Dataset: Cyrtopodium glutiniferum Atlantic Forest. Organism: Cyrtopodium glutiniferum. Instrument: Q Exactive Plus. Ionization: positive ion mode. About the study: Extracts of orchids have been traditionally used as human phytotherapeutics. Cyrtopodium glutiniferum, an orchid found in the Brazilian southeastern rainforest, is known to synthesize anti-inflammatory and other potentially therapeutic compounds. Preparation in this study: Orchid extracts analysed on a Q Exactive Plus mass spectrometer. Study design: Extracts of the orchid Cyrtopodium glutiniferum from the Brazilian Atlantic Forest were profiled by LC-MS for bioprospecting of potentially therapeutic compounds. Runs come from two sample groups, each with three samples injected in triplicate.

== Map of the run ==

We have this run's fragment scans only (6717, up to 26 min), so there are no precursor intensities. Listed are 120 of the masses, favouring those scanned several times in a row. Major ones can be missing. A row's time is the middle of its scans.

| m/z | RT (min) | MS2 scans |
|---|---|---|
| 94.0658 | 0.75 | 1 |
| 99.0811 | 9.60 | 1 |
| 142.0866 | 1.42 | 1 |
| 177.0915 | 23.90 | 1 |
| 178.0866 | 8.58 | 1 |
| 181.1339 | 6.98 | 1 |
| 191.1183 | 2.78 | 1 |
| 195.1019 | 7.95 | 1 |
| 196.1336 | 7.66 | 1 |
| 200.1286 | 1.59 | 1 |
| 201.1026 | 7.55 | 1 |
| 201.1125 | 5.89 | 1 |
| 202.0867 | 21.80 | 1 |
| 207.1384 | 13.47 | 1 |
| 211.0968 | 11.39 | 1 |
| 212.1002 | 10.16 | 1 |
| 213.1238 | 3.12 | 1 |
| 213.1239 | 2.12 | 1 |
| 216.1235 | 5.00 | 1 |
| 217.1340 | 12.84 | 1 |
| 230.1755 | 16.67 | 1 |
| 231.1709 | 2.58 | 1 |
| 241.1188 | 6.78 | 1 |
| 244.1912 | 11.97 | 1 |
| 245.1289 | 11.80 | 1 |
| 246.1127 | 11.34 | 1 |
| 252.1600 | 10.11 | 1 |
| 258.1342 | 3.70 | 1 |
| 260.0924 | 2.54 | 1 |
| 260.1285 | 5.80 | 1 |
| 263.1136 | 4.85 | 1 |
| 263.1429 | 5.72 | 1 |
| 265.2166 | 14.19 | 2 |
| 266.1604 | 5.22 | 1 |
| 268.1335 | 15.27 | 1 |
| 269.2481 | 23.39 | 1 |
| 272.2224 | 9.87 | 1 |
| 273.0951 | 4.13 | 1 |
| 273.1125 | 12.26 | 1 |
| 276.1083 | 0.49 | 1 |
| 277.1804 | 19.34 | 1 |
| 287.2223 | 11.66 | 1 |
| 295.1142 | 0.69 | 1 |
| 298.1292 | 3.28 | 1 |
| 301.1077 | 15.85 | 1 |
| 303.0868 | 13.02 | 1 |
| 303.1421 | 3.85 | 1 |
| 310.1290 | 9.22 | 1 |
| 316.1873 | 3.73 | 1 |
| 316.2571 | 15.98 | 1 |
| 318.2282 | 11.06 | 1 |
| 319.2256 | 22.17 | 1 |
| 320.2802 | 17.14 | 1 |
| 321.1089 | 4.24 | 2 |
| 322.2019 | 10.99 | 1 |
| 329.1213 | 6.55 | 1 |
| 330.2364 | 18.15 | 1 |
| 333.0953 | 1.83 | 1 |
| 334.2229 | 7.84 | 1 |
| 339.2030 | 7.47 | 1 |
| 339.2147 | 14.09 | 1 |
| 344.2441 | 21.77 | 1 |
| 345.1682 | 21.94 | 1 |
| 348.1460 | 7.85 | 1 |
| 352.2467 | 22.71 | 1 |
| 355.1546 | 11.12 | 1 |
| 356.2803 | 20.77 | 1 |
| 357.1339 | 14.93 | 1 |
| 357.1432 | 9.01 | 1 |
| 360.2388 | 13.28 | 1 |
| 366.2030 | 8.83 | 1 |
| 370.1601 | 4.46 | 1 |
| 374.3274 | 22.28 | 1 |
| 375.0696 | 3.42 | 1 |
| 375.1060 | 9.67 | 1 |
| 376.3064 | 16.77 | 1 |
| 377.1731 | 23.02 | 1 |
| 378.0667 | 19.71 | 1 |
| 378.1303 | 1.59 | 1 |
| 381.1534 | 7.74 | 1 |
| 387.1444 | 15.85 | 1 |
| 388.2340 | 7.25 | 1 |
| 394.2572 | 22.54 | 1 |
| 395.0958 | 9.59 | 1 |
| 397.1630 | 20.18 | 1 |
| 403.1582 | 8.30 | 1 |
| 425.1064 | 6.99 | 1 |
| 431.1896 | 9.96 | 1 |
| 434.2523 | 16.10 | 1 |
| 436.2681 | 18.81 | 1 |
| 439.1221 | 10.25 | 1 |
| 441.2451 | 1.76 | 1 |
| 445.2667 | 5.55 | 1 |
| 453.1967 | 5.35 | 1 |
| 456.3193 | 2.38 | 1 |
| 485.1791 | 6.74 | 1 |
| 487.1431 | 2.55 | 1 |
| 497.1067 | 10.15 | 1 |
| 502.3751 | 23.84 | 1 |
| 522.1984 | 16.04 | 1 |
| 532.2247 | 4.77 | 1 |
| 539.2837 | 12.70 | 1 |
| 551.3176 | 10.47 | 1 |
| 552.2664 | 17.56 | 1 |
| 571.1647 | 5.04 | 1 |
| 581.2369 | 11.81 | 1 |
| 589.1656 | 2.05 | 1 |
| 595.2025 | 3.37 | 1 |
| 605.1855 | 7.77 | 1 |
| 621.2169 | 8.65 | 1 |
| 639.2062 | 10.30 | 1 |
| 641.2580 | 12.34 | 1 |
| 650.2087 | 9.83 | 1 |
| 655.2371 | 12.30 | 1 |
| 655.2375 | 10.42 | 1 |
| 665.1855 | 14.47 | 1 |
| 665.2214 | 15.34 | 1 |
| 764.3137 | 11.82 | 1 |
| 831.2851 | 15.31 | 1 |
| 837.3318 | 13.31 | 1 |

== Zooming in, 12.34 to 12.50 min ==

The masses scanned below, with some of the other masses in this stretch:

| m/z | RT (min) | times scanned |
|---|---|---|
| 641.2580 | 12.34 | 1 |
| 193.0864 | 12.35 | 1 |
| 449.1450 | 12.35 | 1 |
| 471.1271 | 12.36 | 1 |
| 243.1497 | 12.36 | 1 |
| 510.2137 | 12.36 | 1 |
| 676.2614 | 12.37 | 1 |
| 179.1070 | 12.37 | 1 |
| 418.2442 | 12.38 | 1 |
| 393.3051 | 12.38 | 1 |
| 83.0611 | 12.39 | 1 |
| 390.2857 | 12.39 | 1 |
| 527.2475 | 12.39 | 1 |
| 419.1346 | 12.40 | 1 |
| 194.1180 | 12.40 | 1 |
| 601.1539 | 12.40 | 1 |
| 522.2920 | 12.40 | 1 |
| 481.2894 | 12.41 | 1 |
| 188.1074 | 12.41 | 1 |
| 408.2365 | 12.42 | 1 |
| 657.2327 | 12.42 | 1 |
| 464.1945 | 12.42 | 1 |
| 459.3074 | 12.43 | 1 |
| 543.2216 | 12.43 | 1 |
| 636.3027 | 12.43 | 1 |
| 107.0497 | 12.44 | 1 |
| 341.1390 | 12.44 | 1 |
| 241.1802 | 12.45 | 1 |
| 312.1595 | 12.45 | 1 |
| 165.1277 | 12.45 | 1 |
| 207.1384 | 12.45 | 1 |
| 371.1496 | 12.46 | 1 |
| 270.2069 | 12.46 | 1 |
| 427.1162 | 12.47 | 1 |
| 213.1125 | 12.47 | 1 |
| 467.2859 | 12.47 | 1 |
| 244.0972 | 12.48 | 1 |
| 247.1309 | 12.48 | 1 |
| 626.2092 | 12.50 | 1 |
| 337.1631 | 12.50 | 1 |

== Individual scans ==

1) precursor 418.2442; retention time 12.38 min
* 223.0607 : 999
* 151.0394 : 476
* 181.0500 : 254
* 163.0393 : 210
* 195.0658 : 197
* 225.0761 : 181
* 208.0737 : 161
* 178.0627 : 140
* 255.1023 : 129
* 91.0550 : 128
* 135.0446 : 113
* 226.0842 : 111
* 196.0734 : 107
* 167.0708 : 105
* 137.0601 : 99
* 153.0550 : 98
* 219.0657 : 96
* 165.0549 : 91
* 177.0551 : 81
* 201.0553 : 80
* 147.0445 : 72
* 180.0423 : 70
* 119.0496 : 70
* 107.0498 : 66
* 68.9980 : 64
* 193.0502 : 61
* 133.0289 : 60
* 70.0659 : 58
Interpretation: Low-mass fragments fit 153.0550 C8H9O3+, 151.0394 C8H7O3+, 119.0496 C8H7O+, 107.0498 C7H7O+, 91.0550 C7H7+, 70.0659 C4H8N+.

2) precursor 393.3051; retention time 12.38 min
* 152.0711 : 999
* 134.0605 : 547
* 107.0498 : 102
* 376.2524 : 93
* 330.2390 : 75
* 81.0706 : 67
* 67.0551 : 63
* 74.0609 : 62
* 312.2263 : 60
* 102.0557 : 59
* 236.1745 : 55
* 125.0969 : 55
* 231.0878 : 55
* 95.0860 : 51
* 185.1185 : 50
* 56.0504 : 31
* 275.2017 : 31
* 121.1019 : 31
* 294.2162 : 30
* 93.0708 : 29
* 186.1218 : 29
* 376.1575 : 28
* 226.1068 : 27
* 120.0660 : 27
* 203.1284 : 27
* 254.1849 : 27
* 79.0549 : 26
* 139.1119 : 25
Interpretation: Low-mass fragments fit 152.0711 C8H10NO2+, 134.0605 C8H8NO+, 125.0969 C8H13O+, 107.0498 C7H7O+, 102.0557 C4H8NO2+, 95.0860 C7H11+, 81.0706 C6H9+, 74.0609 C3H8NO+.

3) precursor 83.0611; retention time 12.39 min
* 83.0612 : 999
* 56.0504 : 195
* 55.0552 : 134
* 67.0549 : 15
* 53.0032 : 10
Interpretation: Best ion formula, uncertain: C4H7N2+. (p = 0.83).
Peaks:
- 83.0612 precursor
- 56.0504 C3H6N+ (HCN lost)
Chance of each structure for C4H6N2 [M+H]+:
- 0.09 Fomepizole, Cc1cn[nH]c1
- 0.07 4-methylimidazole, Cc1cnc[nH]1
- 0.05 1-Methylimidazole, Cn1ccnc1
- 0.04 2-Methylimidazole, Cc1ncc[nH]1
- 0.75 other

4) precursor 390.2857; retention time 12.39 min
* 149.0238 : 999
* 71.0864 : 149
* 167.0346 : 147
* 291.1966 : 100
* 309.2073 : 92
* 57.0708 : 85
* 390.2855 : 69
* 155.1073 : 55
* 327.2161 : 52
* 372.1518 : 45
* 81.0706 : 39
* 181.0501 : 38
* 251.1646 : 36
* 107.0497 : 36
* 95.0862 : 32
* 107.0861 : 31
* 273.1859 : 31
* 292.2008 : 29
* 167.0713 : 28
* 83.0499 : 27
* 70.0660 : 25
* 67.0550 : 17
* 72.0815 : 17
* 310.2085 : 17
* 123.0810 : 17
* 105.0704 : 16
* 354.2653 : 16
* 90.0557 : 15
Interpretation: Best ion formula, uncertain: C20H40NO6+. This ion alone may not settle the call. (p = 0.56).
Peaks:
- 390.2855 precursor
- 309.2073 C18H29O4+
- 291.1966 C18H27O3+
- 167.0346 C8H7O4+
- 155.1073 C9H15O2+
- 149.0238 C8H5O3+
- 71.0864 C5H11+
- 57.0708 C4H9+

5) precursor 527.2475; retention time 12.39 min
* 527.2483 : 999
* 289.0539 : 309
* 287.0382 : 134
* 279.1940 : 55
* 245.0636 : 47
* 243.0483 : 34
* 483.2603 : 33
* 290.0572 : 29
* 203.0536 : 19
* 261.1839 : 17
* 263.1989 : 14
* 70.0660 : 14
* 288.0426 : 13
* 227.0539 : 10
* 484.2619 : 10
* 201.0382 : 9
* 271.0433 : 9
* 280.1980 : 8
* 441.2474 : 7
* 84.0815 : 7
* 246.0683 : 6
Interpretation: Ion C24H40NaO11+, likely [M+Na]+ of C24H40O11; structure open. (p = 0.87).
Peaks:
- 527.2483 precursor
- 483.2603 C23H40NaO9+ (CO2 lost)
- 289.0539 C9H14NaO9+
- 287.0382 C9H12NaO9+
- 279.1940 C15H28NaO3+
- 263.1989 C15H28NaO2+
- 261.1839 C15H26NaO2+
- 243.0483 C8H12NaO7+
- 203.0536 C6H12NaO6+

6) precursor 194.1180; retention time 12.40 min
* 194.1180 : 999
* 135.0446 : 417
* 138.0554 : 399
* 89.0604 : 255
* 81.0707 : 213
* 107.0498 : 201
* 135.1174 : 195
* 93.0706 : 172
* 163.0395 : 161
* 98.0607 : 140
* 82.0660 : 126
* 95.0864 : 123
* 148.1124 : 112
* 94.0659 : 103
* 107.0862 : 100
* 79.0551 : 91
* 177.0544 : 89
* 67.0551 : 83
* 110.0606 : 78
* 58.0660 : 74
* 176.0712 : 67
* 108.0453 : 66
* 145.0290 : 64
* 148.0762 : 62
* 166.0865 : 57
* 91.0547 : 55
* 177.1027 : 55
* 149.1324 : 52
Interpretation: Ion C11H16NO2+, likely [M+H]+ of C11H15NO2; structure open. (p = 0.72).
Peaks:
- 194.1180 precursor
- 166.0865 C9H12NO2+ (C2H4 lost)
- 148.1124 C10H14N+ (CH2O2 lost)
- 148.0762 C9H10NO+ (C2H6O lost)
- 138.0554 C7H8NO2+ (C4H8 lost)
- 135.1174 C10H15+ (CHNO2 lost)
- 135.0446 C8H7O2+ (C3H9N lost)
- 110.0606 C6H8NO+ (C5H8O lost)
- 108.0453 C6H6NO+ (C5H10O lost)
- 107.0862 C8H11+ (C3H5NO2 lost)
- 107.0498 C7H7O+ (C4H9NO lost)
- 98.0607 C5H8NO+ (C6H8O lost)
- 95.0864 C7H11+ (C4H5NO2 lost)
- 94.0659 C6H8N+ (C5H8O2 lost)
- 93.0706 C7H9+ (C4H7NO2 lost)
- 91.0547 C7H7+ (C4H9NO2 lost)
- 82.0660 C5H8N+ (C6H8O2 lost)
- 81.0707 C6H9+ (C5H7NO2 lost)
- 79.0551 C6H7+ (C5H9NO2 lost)
- 67.0551 C5H7+ (C6H9NO2 lost)
- 58.0660 C3H8N+ (C8H8O2 lost)

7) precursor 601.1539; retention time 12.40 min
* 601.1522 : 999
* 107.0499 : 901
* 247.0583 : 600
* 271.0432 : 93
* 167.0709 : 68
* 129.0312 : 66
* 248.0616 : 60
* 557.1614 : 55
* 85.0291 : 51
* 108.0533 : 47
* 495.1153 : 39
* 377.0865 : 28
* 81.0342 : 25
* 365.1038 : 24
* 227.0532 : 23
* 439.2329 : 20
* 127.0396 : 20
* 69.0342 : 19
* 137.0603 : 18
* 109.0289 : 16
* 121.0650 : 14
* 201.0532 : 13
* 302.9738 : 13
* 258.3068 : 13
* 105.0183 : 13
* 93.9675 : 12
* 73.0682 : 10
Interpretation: Low-mass fragments fit 107.0499 C7H7O+, 85.0291 C4H5O2+.

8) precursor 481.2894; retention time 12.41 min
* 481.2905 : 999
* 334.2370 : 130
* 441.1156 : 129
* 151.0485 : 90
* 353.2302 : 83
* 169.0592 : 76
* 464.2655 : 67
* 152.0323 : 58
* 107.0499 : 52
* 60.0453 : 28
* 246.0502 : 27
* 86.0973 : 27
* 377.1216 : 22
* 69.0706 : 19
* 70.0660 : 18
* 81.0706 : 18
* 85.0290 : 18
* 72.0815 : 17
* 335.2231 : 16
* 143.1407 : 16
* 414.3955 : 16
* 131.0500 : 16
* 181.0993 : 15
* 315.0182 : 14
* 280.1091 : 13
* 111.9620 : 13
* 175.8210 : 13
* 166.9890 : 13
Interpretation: Ion C23H42N2NaO7+, likely [M+Na]+ of C23H42N2O7; structure open. (p = 0.96). Likely class: Carboxylic acids and derivatives.
Peaks:
- 481.2905 precursor
- 464.2655 C23H39NNaO7+ (NH3 lost)
- 353.2302 C15H33N2O7+ (C8H9Na lost)
- 335.2231 C20H31O4+
- 334.2370 C18H33NNaO3+ (C5H9NO4 lost)
- 169.0592 C5H10N2NaO3+
- 152.0323 C5H7NNaO3+
- 151.0485 C5H8N2NaO2+
- 131.0500 C9H7O+
- 107.0499 C7H7O+
- 86.0973 C5H12N+
- 85.0290 C4H5O2+
- 81.0706 C6H9+
- 72.0815 C4H10N+
- 70.0660 C4H8N+
- 69.0706 C5H9+
- 60.0453 C2H6NO+

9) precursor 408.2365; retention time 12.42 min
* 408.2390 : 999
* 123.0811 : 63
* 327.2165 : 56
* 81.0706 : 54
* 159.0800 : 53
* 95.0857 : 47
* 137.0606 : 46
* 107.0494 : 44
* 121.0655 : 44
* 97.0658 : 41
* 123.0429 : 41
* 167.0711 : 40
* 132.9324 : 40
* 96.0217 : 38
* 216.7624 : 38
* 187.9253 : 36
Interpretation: Best ion formula, uncertain: C20H35NNaO6+. A better scan would help confirm this. (p = 0.82).
Peaks:
- 408.2390 precursor
- 327.2165 C16H32NaO5+ (C4H3NO lost)
- 167.0711 C9H11O3+
- 137.0606 C8H9O2+
- 123.0811 C8H11O+
- 123.0429 C5H8NaO2+
- 121.0655 C8H9O+
- 107.0494 C7H7O+
- 97.0658 C6H9O+
- 96.0217 C5H4O2+•
- 95.0857 C7H11+
- 81.0706 C6H9+

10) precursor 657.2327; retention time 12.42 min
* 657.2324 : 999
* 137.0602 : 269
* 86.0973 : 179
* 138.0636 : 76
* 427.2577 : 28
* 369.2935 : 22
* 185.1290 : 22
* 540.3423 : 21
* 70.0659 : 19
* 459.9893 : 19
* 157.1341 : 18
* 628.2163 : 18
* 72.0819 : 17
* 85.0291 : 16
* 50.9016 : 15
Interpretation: Low-mass fragments fit 157.1341 C8H17N2O+, 86.0973 C5H12N+, 85.0291 C4H5O2+, 70.0659 C4H8N+. Possible markers: 86.0973 (leucine or isoleucine immonium).

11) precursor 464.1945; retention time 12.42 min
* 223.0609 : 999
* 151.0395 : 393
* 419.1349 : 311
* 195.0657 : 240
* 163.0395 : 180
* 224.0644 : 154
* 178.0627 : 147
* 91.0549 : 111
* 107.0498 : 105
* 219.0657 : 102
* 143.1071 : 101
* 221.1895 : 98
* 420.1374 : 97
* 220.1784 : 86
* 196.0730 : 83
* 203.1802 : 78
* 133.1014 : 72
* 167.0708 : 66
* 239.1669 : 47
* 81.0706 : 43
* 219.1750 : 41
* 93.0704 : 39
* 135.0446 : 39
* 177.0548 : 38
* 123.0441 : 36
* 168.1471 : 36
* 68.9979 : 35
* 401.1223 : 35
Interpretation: Low-mass fragments fit 151.0395 C8H7O3+, 143.1071 C8H15O2+, 107.0498 C7H7O+, 91.0549 C7H7+.

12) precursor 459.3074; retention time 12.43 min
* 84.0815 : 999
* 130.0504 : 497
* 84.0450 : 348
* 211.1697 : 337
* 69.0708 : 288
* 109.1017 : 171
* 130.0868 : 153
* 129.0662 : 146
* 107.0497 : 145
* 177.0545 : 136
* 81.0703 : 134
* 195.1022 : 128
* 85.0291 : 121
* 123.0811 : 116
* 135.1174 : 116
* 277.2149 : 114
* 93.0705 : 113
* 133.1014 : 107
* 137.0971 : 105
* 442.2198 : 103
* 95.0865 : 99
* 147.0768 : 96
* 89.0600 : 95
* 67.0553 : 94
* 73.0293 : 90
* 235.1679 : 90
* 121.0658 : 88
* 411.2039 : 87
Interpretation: Elutes with scan 8, and the two masses fit one molecule, C23H42N2O7, as [M+Na]+ there and [M+H]+ here. The ion is then C23H43N2O7+.
Peaks:
- 211.1697 C13H23O2+
- 195.1022 C11H15O3+
- 147.0768 C5H11N2O3+
- 137.0971 C9H13O+
- 135.1174 C10H15+
- 133.1014 C10H13+
- 130.0868 C6H12NO2+
- 130.0504 C5H8NO3+
- 129.0662 C5H9N2O2+
- 123.0811 C8H11O+
- 121.0658 C8H9O+
- 109.1017 C8H13+
- 107.0497 C7H7O+
- 95.0865 C7H11+
- 93.0705 C7H9+
- 89.0600 C4H9O2+
- 85.0291 C4H5O2+
- 84.0815 C5H10N+
- 84.0450 C4H6NO+
- 81.0703 C6H9+
- 73.0293 C3H5O2+
- 69.0708 C5H9+
- 67.0553 C5H7+

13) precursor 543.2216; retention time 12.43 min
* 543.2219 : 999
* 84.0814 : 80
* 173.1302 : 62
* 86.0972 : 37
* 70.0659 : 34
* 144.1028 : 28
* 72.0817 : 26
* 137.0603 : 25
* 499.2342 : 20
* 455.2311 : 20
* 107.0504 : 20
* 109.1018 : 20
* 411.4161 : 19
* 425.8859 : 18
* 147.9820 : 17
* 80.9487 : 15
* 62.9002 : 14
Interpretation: Elutes with scan 5, and together they fit one molecule, C24H40O11, as [M+Na]+ there and [M+K]+ here. From this scan alone: Losses from the precursor: CO2 to 499.2342. Low-mass fragments fit 144.1028 C7H14NO2+, 109.1018 C8H13+, 86.0972 C5H12N+, 84.0814 C5H10N+, 70.0659 C4H8N+. Possible markers: 86.0972 (leucine or isoleucine immonium), 84.0814 (lysine or pipecolate immonium), 70.0659 (proline immonium).

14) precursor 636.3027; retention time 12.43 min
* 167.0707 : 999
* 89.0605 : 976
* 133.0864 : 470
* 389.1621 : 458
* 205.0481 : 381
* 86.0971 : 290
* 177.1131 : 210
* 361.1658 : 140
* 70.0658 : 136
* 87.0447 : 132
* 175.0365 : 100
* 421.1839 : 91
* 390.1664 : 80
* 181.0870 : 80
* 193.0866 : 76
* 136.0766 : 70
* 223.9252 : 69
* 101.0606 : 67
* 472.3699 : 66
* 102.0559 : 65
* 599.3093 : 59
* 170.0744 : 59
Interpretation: Best ion formula, uncertain: C32H46NO12+. (p = 0.51).
Peaks:
- 389.1621 C21H25O7+
- 361.1658 C20H25O6+
- 193.0866 C11H13O3+
- 181.0870 C10H13O3+
- 177.1131 C8H17O4+
- 167.0707 C9H11O3+
- 136.0766 C8H10NO+
- 133.0864 C6H13O3+
- 102.0559 C4H8NO2+
- 101.0606 C5H9O2+
- 89.0605 C4H9O2+
- 87.0447 C4H7O2+
- 86.0971 C5H12N+
- 70.0658 C4H8N+

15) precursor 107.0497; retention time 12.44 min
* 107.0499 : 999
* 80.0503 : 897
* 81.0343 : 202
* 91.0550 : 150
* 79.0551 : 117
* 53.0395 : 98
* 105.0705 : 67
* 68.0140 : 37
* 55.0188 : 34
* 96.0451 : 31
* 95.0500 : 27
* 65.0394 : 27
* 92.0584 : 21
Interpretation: Composition C7H7O+; not identified further.

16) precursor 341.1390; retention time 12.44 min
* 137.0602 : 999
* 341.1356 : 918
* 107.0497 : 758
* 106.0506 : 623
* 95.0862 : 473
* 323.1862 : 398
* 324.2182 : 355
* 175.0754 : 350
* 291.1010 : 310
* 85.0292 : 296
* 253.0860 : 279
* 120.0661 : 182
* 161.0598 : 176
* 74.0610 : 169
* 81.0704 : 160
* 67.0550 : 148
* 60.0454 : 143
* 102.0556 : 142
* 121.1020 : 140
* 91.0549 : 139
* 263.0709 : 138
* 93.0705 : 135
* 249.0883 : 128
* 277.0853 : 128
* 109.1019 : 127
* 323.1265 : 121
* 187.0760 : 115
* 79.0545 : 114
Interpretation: Low-mass fragments fit 121.1020 C9H13+, 120.0661 C4H10NO3+, 109.1019 C8H13+, 107.0497 C7H7O+, 106.0506 C3H8NO3+, 102.0556 C4H8NO2+, 95.0862 C7H11+, 93.0705 C7H9+, 91.0549 C7H7+, 85.0292 C4H5O2+, 81.0704 C6H9+, 79.0545 C6H7+, 67.0550 C5H7+.

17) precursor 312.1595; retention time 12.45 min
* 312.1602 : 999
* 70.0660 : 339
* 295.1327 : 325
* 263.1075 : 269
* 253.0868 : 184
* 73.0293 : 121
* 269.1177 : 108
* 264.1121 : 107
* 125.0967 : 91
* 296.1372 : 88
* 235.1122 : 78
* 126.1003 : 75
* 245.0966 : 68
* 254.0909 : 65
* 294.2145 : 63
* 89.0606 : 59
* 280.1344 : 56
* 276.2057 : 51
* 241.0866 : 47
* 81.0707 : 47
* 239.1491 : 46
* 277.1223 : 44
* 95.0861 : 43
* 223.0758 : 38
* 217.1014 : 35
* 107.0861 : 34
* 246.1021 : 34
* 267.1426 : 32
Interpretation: Losses from the precursor: CH4O to 280.1344, H2O + NH3 to 277.1223, C3H9N to 253.0868. Low-mass fragments fit 125.0967 C8H13O+, 107.0861 C8H11+, 95.0861 C7H11+, 89.0606 C4H9O2+, 81.0707 C6H9+, 73.0293 C3H5O2+, 70.0660 C4H8N+. Possible markers: 89.0606 (polyethylene glycol unit), 70.0660 (proline immonium).

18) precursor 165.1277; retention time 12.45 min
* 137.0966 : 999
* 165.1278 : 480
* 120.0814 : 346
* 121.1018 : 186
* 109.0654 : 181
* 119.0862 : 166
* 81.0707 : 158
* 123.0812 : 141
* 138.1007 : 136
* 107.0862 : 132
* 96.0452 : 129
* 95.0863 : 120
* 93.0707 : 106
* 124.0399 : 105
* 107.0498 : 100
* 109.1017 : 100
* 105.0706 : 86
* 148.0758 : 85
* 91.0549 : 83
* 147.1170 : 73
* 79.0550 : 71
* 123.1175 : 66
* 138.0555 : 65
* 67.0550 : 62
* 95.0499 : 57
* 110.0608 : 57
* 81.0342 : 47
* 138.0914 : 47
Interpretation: Losses from the precursor: C2H4 to 137.0966, C3H6 to 123.0812, C2H6O to 119.0862, C4H8 to 109.0654. Low-mass fragments fit 137.0966 C9H13O+, 123.1175 C9H15+, 123.0812 C8H11O+, 121.1018 C9H13+, 120.0814 C8H10N+, 119.0862 C9H11+, 109.1017 C8H13+, 109.0654 C7H9O+, 107.0862 C8H11+, 107.0498 C7H7O+, 105.0706 C8H9+, 95.0863 C7H11+, 95.0499 C6H7O+, 93.0707 C7H9+, 91.0549 C7H7+, 81.0707 C6H9+, 79.0550 C6H7+, 67.0550 C5H7+. Possible markers: 120.0814 (phenylalanine immonium).

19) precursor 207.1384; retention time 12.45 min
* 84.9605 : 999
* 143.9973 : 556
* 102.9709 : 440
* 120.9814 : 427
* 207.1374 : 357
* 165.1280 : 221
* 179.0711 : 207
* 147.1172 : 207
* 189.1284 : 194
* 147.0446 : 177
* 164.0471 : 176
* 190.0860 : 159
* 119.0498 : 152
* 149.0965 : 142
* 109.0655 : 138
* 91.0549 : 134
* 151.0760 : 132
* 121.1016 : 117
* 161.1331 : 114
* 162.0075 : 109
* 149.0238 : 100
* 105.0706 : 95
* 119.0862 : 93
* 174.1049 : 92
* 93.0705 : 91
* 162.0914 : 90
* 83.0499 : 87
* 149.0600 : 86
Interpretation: Composition C13H19O2+; not identified further. Much of the strong signal is not assigned to this ion.

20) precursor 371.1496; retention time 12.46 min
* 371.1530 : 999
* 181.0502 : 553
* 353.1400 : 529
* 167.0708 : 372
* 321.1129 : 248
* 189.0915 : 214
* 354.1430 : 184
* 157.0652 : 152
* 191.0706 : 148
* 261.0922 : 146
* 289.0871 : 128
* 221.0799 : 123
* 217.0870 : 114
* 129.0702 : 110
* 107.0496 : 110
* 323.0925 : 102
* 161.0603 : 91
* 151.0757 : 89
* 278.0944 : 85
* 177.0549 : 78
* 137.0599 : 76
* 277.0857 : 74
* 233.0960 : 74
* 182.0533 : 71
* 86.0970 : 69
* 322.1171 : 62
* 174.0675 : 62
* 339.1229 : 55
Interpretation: Losses from the precursor: H2O to 353.1400. Low-mass fragments fit 129.0702 C10H9+, 107.0496 C7H7O+, 86.0970 C5H12N+.

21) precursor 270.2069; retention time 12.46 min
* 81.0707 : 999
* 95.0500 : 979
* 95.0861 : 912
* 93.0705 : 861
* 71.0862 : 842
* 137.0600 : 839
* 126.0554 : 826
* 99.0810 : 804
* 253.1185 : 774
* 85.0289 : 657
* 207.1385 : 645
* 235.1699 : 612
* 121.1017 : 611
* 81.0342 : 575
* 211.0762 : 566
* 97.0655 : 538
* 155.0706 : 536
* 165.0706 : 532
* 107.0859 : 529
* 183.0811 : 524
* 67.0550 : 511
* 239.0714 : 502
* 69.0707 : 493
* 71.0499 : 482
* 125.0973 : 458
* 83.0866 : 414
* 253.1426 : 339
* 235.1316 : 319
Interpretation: Composition C15H28NO3+; not identified further. (p = 1.00).
Peaks:
- 235.1699 C15H23O2+ (H2O + NH3 lost)
- 207.1385 C13H19O2+
- 155.0706 C8H11O3+ (C7H17N lost)
- 137.0600 C8H9O2+
- 125.0973 C8H13O+ (C7H15NO2 lost)
- 121.1017 C9H13+ (C6H15NO3 lost)
- 107.0859 C8H11+ (C7H17NO3 lost)
- 99.0810 C6H11O+ (C9H17NO2 lost)
- 97.0655 C6H9O+ (C9H19NO2 lost)
- 95.0861 C7H11+ (C8H17NO3 lost)
- 95.0500 C6H7O+ (C9H21NO2 lost)
- 93.0705 C7H9+ (C8H19NO3 lost)
- 85.0289 C4H5O2+ (C11H23NO lost)
- 83.0866 C6H11+ (C9H17NO3 lost)
- 81.0707 C6H9+ (C9H19NO3 lost)
- 81.0342 C5H5O+ (C10H23NO2 lost)
- 71.0862 C5H11+ (C10H17NO3 lost)
- 71.0499 C4H7O+ (C11H21NO2 lost)
- 69.0707 C5H9+
- 67.0550 C5H7+

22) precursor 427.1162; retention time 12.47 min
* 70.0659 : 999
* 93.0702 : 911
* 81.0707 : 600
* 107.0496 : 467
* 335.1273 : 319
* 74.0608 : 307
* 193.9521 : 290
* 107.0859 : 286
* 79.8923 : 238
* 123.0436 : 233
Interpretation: Low-mass fragments fit 107.0859 C8H11+, 107.0496 C7H7O+, 93.0702 C7H9+, 81.0707 C6H9+, 74.0608 C3H8NO+, 70.0659 C4H8N+. Possible markers: 70.0659 (proline immonium).

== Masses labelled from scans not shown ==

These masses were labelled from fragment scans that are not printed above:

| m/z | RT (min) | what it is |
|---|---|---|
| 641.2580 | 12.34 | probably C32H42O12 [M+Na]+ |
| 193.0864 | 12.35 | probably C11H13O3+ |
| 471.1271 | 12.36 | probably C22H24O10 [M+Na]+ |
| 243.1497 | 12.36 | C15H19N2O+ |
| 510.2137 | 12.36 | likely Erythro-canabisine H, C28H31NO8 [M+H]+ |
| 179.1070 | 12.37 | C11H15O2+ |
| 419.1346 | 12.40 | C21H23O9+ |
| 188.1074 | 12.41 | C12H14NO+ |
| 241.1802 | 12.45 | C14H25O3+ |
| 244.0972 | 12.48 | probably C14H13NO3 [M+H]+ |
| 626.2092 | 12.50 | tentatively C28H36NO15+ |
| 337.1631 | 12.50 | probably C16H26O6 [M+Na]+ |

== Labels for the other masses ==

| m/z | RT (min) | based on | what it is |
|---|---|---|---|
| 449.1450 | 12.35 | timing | probably [M+H]+ of the molecule that gives 471.1271 (C22H24O10) |
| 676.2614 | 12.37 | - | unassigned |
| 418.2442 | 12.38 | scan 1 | unassigned |
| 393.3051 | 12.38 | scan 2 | unassigned |
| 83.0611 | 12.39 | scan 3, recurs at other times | tentatively C4H7N2+ (perhaps background, or a peak's tail) |
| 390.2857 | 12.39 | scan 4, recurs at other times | tentatively C20H40NO6+ (perhaps background, or a peak's tail) |
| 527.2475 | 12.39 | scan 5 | probably C24H40O11 [M+Na]+ |
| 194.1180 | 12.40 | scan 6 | probably C11H15NO2 [M+H]+ |
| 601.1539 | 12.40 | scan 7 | unassigned |
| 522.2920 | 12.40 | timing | probably [M+NH4]+ of the molecule that gives 527.2475 (C24H40O11) |
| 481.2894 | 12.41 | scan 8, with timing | probably [M+Na]+ of the molecule that gives 459.3074 (C23H42N2O7) |
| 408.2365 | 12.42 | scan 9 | tentatively C20H35NNaO6+ |
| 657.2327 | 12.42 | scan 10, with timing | probably [M+K]+ of the molecule that gives 641.2580 (C32H42O12) |
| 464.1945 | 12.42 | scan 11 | unassigned |
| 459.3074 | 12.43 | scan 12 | probably C23H42N2O7 [M+H]+ |
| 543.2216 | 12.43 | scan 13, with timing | probably [M+K]+ of the molecule that gives 527.2475 (C24H40O11) |
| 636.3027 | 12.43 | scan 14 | tentatively C32H46NO12+ |
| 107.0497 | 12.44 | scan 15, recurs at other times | probably C7H7O+ (perhaps background, or a peak's tail) |
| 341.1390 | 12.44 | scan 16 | unassigned |
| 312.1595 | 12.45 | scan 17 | unassigned |
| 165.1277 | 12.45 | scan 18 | unassigned |
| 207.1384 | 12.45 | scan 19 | probably C13H19O2+ (the spectrum may be mixed) |
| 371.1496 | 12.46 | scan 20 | unassigned |
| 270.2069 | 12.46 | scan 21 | C15H28NO3+ |
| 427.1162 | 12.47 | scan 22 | unassigned |
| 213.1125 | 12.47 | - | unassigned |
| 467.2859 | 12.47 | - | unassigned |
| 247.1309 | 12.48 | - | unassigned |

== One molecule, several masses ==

- At 12.34 min, 2 masses probably come from one molecule, C32H42O12: 641.2580 [M+Na]+ and 657.2327 [M+K]+.
- At 12.36 min, 2 masses probably come from one molecule, C22H24O10: 471.1271 [M+Na]+ and 449.1450 [M+H]+.
- At 12.39 min, 3 masses probably come from one molecule, C24H40O11: 527.2475 [M+Na]+, 522.2920 [M+NH4]+ and 543.2216 [M+K]+.
- At 12.43 min, 2 masses probably come from one molecule, C23H42N2O7: 459.3074 [M+H]+ and 481.2894 [M+Na]+.